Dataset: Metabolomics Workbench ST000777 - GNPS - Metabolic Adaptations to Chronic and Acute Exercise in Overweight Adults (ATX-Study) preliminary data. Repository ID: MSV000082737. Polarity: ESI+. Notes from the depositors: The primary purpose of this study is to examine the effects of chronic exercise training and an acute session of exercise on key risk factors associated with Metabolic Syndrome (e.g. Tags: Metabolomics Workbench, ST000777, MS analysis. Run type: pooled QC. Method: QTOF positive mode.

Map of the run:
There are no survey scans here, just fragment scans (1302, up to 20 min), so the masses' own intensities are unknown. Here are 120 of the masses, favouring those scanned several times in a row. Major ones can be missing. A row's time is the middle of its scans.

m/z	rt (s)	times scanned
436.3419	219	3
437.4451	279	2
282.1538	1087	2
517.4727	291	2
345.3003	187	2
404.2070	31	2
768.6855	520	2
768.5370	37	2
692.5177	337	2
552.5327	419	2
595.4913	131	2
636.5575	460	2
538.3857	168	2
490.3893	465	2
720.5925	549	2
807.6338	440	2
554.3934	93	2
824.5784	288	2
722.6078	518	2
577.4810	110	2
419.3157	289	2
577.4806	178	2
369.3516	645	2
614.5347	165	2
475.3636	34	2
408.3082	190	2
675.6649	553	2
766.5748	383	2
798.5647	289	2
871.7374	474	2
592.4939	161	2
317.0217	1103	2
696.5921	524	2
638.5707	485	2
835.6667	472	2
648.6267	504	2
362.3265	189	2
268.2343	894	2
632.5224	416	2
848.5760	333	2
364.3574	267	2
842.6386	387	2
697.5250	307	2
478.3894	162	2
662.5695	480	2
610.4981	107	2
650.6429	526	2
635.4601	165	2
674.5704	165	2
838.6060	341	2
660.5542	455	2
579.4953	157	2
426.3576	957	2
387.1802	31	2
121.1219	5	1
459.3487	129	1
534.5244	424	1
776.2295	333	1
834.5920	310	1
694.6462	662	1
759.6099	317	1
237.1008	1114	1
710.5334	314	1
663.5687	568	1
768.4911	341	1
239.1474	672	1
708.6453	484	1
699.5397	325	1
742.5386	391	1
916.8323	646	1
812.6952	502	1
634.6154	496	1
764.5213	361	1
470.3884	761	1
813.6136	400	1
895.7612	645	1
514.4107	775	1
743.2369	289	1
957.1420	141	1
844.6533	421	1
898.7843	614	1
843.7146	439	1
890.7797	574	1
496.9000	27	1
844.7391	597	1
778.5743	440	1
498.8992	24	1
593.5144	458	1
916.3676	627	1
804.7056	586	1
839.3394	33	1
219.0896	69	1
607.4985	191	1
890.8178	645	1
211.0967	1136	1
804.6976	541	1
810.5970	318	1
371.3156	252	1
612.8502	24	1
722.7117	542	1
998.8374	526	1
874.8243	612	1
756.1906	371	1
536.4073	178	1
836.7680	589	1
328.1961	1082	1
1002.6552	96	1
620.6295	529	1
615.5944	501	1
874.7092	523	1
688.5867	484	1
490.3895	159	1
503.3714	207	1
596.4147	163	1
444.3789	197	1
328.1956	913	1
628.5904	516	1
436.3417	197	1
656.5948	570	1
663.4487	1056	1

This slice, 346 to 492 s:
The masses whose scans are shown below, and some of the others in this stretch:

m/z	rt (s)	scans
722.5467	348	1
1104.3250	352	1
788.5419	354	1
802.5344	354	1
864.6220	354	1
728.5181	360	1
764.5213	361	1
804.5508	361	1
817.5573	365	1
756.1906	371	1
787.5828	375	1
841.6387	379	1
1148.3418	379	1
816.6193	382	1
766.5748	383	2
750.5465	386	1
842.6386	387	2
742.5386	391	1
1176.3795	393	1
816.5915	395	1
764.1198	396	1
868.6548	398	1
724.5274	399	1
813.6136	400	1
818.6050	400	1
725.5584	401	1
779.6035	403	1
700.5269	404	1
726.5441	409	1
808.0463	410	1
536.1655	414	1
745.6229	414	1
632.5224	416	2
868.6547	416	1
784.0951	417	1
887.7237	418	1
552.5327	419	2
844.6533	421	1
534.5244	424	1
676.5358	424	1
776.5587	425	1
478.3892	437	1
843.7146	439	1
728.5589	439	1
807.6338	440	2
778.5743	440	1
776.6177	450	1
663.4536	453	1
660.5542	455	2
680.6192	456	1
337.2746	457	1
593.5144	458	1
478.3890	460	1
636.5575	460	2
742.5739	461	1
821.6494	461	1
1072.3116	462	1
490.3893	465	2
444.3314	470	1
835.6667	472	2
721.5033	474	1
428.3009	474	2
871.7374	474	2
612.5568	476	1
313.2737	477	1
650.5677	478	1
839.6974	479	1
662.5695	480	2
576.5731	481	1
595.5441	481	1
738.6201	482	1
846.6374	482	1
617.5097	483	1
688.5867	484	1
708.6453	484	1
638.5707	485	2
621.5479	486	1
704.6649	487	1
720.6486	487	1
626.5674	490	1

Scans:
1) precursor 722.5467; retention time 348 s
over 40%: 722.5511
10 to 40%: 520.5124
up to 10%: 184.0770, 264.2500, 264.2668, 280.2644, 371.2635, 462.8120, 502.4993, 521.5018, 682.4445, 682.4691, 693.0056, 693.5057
Tentative composition C40H78NNaO6P+. Another ion of the same compound would help confirm this.
Assigned peaks: 184.0770 C12H10NO+; 264.2668 C16H35NNa+; 280.2644 C18H34NO+; 722.5511 C40H78NNaO6P+ precursor

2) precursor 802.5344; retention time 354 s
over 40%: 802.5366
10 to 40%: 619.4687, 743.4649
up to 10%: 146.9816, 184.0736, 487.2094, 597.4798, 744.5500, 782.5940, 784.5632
Likely the lipid PC 36:5 (C44H78NO8P, [M+Na]+).
Assigned peaks: 743.4649 C41H69NaO8P+ (C3H9N lost); 802.5366 C44H78NNaO8P+ precursor

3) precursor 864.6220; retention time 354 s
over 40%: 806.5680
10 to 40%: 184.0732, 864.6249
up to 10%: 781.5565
A weak lead: Hex2Cer 34:1;O2, C46H87NO13, [M+H]+. What was isolated is the M+2 isotope of that ion.

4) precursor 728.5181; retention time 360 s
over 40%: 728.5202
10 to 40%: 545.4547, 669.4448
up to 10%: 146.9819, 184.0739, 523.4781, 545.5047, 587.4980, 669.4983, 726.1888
Tentative composition C38H76NNaO8P+.
Assigned peaks: 146.9819 C2H5NaO4P+; 523.4781 C36H61NO+•; 545.4547 C33H62NaO4+; 545.5047 C33H70O3P+; 728.5202 C38H76NNaO8P+ precursor

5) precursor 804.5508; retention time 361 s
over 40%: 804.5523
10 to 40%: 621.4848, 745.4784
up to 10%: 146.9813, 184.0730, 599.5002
C44H80NNaO8P+; most likely C44H80NO8P as [M+Na]+. No structure assigned.
Assigned peaks: 146.9813 C2H5NaO4P+; 599.5002 C37H68NaO4+; 745.4784 C41H71NaO8P+ (C3H9N lost); 804.5523 C44H80NNaO8P+ precursor

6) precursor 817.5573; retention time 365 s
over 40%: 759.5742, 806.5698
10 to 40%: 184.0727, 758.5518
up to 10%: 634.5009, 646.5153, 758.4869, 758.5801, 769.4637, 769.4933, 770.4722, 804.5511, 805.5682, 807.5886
Tentative composition C45H80NNaO8P+. What was isolated is the M+1 isotope of that ion.

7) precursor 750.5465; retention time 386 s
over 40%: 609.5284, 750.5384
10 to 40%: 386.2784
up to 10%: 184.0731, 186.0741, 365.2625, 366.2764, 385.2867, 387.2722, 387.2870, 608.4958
Mass differences fit C2H8NO4P to 609.5284. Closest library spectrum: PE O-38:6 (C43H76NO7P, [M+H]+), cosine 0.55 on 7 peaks; too weak to name it.

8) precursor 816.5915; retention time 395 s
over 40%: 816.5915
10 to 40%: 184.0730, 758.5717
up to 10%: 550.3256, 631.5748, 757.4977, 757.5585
A weak lead: PC O-40:8, C48H82NO7P, [M+H]+. A better scan would help confirm this.
Assigned peaks: 184.0730 C5H15NO4P+; 816.5915 C48H83NO7P+ precursor

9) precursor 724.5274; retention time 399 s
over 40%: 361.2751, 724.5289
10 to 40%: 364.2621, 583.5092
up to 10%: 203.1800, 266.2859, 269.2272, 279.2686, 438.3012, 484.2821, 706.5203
A weak lead: PE O-36:5, C41H74NO7P, [M+H]+.
Assigned peaks: 203.1800 C15H23+; 266.2859 C18H36N+; 269.2272 C20H29+; 279.2686 C19H35O+; 361.2751 C23H37O3+; 364.2621 C18H39NO4P+; 484.2821 C25H43NO6P+; 583.5092 C39H67O3+; 706.5203 C41H73NO6P+ (H2O lost); 724.5289 C41H75NO7P+ precursor

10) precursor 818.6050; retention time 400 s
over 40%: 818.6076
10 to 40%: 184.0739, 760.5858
Tentative composition C48H85NO7P+. Likely class: Glycerophospholipids.
Assigned peaks: 184.0739 C5H15NO4P+; 818.6076 C48H85NO7P+ precursor

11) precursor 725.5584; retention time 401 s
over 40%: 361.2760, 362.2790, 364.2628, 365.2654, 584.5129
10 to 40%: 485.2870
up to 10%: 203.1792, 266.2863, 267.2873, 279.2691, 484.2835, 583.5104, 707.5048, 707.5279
Tentative formulas, best first: C41H78N2O6P+, score 0.52. If right, neutral C41H77N2O6P, [M+H]+. Assuming C41H78N2O6P+: assigned ions: 484.2835 C25H43NO6P+, 279.2691 C19H35O+, 203.1792 C15H23+.

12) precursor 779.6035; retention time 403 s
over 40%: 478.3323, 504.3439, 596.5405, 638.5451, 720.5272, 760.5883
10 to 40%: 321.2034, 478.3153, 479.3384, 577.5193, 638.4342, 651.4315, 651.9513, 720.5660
Likely the lipid SM 38:2;O2 (C43H85N2O6P, [M+Na]+). Another ion of the same compound would help confirm this.
Assigned peaks: 478.3323 C24H49NO6P+; 720.5660 C41H80NNaO5P+ (C2H5NO lost)

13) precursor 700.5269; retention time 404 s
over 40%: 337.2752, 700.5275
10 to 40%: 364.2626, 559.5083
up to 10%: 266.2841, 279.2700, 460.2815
A weak lead: PE O-34:3, C39H74NO7P, [M+H]+.
Assigned peaks: 266.2841 C18H36N+; 337.2752 C21H37O3+; 364.2626 C18H39NO4P+; 460.2815 C23H43NO6P+; 559.5083 C37H67O3+; 700.5275 C39H75NO7P+ precursor

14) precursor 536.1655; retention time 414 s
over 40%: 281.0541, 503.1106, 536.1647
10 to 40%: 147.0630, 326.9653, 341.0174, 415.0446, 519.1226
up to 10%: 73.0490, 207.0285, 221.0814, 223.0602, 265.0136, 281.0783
Likely siloxane background ion.

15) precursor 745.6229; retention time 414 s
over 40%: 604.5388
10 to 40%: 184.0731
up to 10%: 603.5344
The ion is C42H86N2O6P+.

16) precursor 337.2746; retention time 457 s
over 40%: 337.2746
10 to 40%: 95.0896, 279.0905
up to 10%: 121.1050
The ion is C21H37O3+. May be an in-source fragment.

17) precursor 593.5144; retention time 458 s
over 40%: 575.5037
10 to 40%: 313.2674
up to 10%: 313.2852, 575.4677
Tentative composition C37H69O5+.
Assigned peaks: 575.5037 C37H67O4+ (H2O lost)

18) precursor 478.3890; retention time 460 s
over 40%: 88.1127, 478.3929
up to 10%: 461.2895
Tentative composition C29H52NO4+. Likely class: Steroids and steroid derivatives.
Assigned peaks: 88.1127 C5H14N+; 478.3929 C29H52NO4+ precursor

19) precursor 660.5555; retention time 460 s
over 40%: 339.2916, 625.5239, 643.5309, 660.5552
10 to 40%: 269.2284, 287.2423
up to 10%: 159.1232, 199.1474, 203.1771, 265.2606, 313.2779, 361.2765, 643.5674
Tentative composition C39H75NNaO5+. Another ion of the same compound would help confirm this.
Assigned peaks: 269.2284 C20H29+; 339.2916 C21H39O3+; 643.5309 C39H72NaO5+ (NH3 lost); 660.5552 C39H75NNaO5+ precursor

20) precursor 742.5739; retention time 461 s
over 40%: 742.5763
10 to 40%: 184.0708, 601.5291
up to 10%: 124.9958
Tentative composition C42H81NO7P+.

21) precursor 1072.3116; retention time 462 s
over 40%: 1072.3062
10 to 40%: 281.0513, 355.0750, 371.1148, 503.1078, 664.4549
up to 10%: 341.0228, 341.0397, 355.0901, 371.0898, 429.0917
Likely siloxane background ion. A better scan would help confirm this.

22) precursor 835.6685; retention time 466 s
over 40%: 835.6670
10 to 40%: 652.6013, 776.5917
Likely the lipid SM 42:2;O2 (C47H93N2O6P, [M+Na]+).
Assigned peaks: 652.6013 C42H79NNaO2+; 776.5917 C44H84NNaO6P+ (C3H9N lost); 835.6670 C47H93N2NaO6P+ precursor

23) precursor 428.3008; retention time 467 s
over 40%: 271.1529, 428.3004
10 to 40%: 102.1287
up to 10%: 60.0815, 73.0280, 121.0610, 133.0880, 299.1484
Low-mass fragments fit 102.1287 C6H16N+, 73.0280 C3H5O2+.

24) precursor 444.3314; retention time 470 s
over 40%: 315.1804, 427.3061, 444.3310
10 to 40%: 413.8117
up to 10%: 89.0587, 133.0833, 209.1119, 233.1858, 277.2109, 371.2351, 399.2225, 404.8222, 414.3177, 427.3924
Tentatively CC(C)(C)CC(C)(C)c1ccc(OCCOCCOCCOCCOCCO)cc1 (C24H42O6, [M+NH4]+). A better scan would help confirm this.
Possible structures for C24H42O6 [M+NH4]+ (probability): CC(C)(C)CC(C)(C)c1ccc(OCCOCCOCCOCCOCCO)cc1 (0.70); CCCCCC(C)(C)c1ccc(OCCOCCOCCOCCOCCO)cc1 (0.03); other (0.27)
Assigned peaks: 315.1804 C16H27O6+; 427.3061 C24H43O6+ (NH3 lost); 444.3310 C24H46NO6+ precursor

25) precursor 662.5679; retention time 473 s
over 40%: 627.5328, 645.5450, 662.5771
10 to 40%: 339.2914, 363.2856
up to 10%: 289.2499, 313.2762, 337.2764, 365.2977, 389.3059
Tentative composition C41H76NO5+. A better scan would help confirm this.

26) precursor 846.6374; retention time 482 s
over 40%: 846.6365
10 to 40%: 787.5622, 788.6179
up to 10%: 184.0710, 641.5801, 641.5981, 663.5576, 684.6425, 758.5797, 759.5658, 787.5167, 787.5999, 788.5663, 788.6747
C48H90NNaO7P+; most likely C48H90NO7P as [M+Na]+. No structure assigned.

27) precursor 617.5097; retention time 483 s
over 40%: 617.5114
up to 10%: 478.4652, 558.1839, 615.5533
Tentative composition C37H70NaO5+. Another ion of the same compound would help confirm this.

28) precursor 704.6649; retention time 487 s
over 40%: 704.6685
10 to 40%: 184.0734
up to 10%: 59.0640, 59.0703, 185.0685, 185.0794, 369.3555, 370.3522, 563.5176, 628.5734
Tentative formulas, best first: C47H87NNaO+, score 0.14.

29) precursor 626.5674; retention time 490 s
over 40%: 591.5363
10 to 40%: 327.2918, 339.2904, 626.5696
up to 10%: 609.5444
The ion is C38H76NO5+. Likely class: Glycerolipids.
Assigned peaks: 327.2918 C23H37N+•; 339.2904 C21H39O3+; 591.5363 C38H71O4+ (H2O + NH3 lost); 609.5444 C38H73O5+ (NH3 lost); 626.5696 C38H76NO5+ precursor

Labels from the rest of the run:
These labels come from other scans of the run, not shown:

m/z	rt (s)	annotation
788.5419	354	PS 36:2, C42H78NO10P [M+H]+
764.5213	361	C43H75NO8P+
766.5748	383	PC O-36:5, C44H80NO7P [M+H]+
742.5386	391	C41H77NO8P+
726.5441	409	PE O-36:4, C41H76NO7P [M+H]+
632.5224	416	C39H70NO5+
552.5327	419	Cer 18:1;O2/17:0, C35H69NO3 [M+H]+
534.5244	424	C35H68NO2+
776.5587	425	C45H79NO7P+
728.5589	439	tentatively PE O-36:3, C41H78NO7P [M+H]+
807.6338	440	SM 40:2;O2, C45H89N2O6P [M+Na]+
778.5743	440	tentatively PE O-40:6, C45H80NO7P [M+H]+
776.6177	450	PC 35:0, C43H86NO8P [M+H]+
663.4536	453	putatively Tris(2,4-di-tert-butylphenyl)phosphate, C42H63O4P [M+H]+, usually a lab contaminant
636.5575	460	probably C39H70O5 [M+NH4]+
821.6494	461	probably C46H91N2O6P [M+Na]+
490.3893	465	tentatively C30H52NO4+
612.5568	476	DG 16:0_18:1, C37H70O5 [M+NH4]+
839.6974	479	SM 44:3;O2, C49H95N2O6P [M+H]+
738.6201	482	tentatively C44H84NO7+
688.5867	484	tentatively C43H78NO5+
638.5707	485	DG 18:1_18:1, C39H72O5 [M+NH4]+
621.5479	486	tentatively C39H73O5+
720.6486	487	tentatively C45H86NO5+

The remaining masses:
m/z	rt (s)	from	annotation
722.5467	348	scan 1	tentatively C40H78NNaO6P+
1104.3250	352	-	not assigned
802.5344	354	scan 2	likely PC 36:5, C44H78NO8P [M+Na]+
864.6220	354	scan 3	perhaps an isotope peak of C46H88NO13+
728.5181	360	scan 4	tentatively C38H76NNaO8P+
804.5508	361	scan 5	probably C44H80NO8P [M+Na]+
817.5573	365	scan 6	perhaps an isotope peak of C45H80NNaO8P+
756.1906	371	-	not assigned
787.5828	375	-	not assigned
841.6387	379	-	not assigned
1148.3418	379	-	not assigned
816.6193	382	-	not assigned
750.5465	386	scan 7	not assigned
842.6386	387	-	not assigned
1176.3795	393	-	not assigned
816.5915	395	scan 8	tentatively PC O-40:8, C48H82NO7P [M+H]+
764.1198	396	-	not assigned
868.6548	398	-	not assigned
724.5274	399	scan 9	tentatively PE O-36:5, C41H74NO7P [M+H]+
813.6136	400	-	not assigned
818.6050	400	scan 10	tentatively C48H85NO7P+
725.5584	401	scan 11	not assigned
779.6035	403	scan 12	likely SM 38:2;O2, C43H85N2O6P [M+Na]+
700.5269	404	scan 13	tentatively PE O-34:3, C39H74NO7P [M+H]+
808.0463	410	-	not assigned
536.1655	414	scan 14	probably a siloxane background ion
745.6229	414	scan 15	probably C42H86N2O6P+
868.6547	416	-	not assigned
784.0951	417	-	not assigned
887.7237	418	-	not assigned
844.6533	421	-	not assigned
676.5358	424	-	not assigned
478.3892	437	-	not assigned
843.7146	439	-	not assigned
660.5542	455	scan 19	tentatively C39H75NNaO5+
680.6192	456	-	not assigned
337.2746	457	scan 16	probably C21H37O3+
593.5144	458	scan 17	tentatively C37H69O5+
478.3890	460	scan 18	tentatively C29H52NO4+
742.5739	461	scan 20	tentatively C42H81NO7P+
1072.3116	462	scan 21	probably a siloxane background ion
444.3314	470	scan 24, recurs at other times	tentatively CC(C)(C)CC(C)(C)c1ccc(OCCOCCOCCOCCOCCO)cc1, C24H42O6 [M+NH4]+, usually a lab contaminant (perhaps background, or a peak's tail)
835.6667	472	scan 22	likely SM 42:2;O2, C47H93N2O6P [M+Na]+
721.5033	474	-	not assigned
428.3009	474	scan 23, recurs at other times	not assigned (perhaps background, or a peak's tail)
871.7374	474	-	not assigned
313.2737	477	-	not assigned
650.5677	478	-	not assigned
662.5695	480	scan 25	tentatively C41H76NO5+
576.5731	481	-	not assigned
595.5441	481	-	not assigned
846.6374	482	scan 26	probably C48H90NO7P [M+Na]+
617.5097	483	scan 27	tentatively C37H70NaO5+
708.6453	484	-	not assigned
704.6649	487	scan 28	not assigned
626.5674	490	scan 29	C38H76NO5+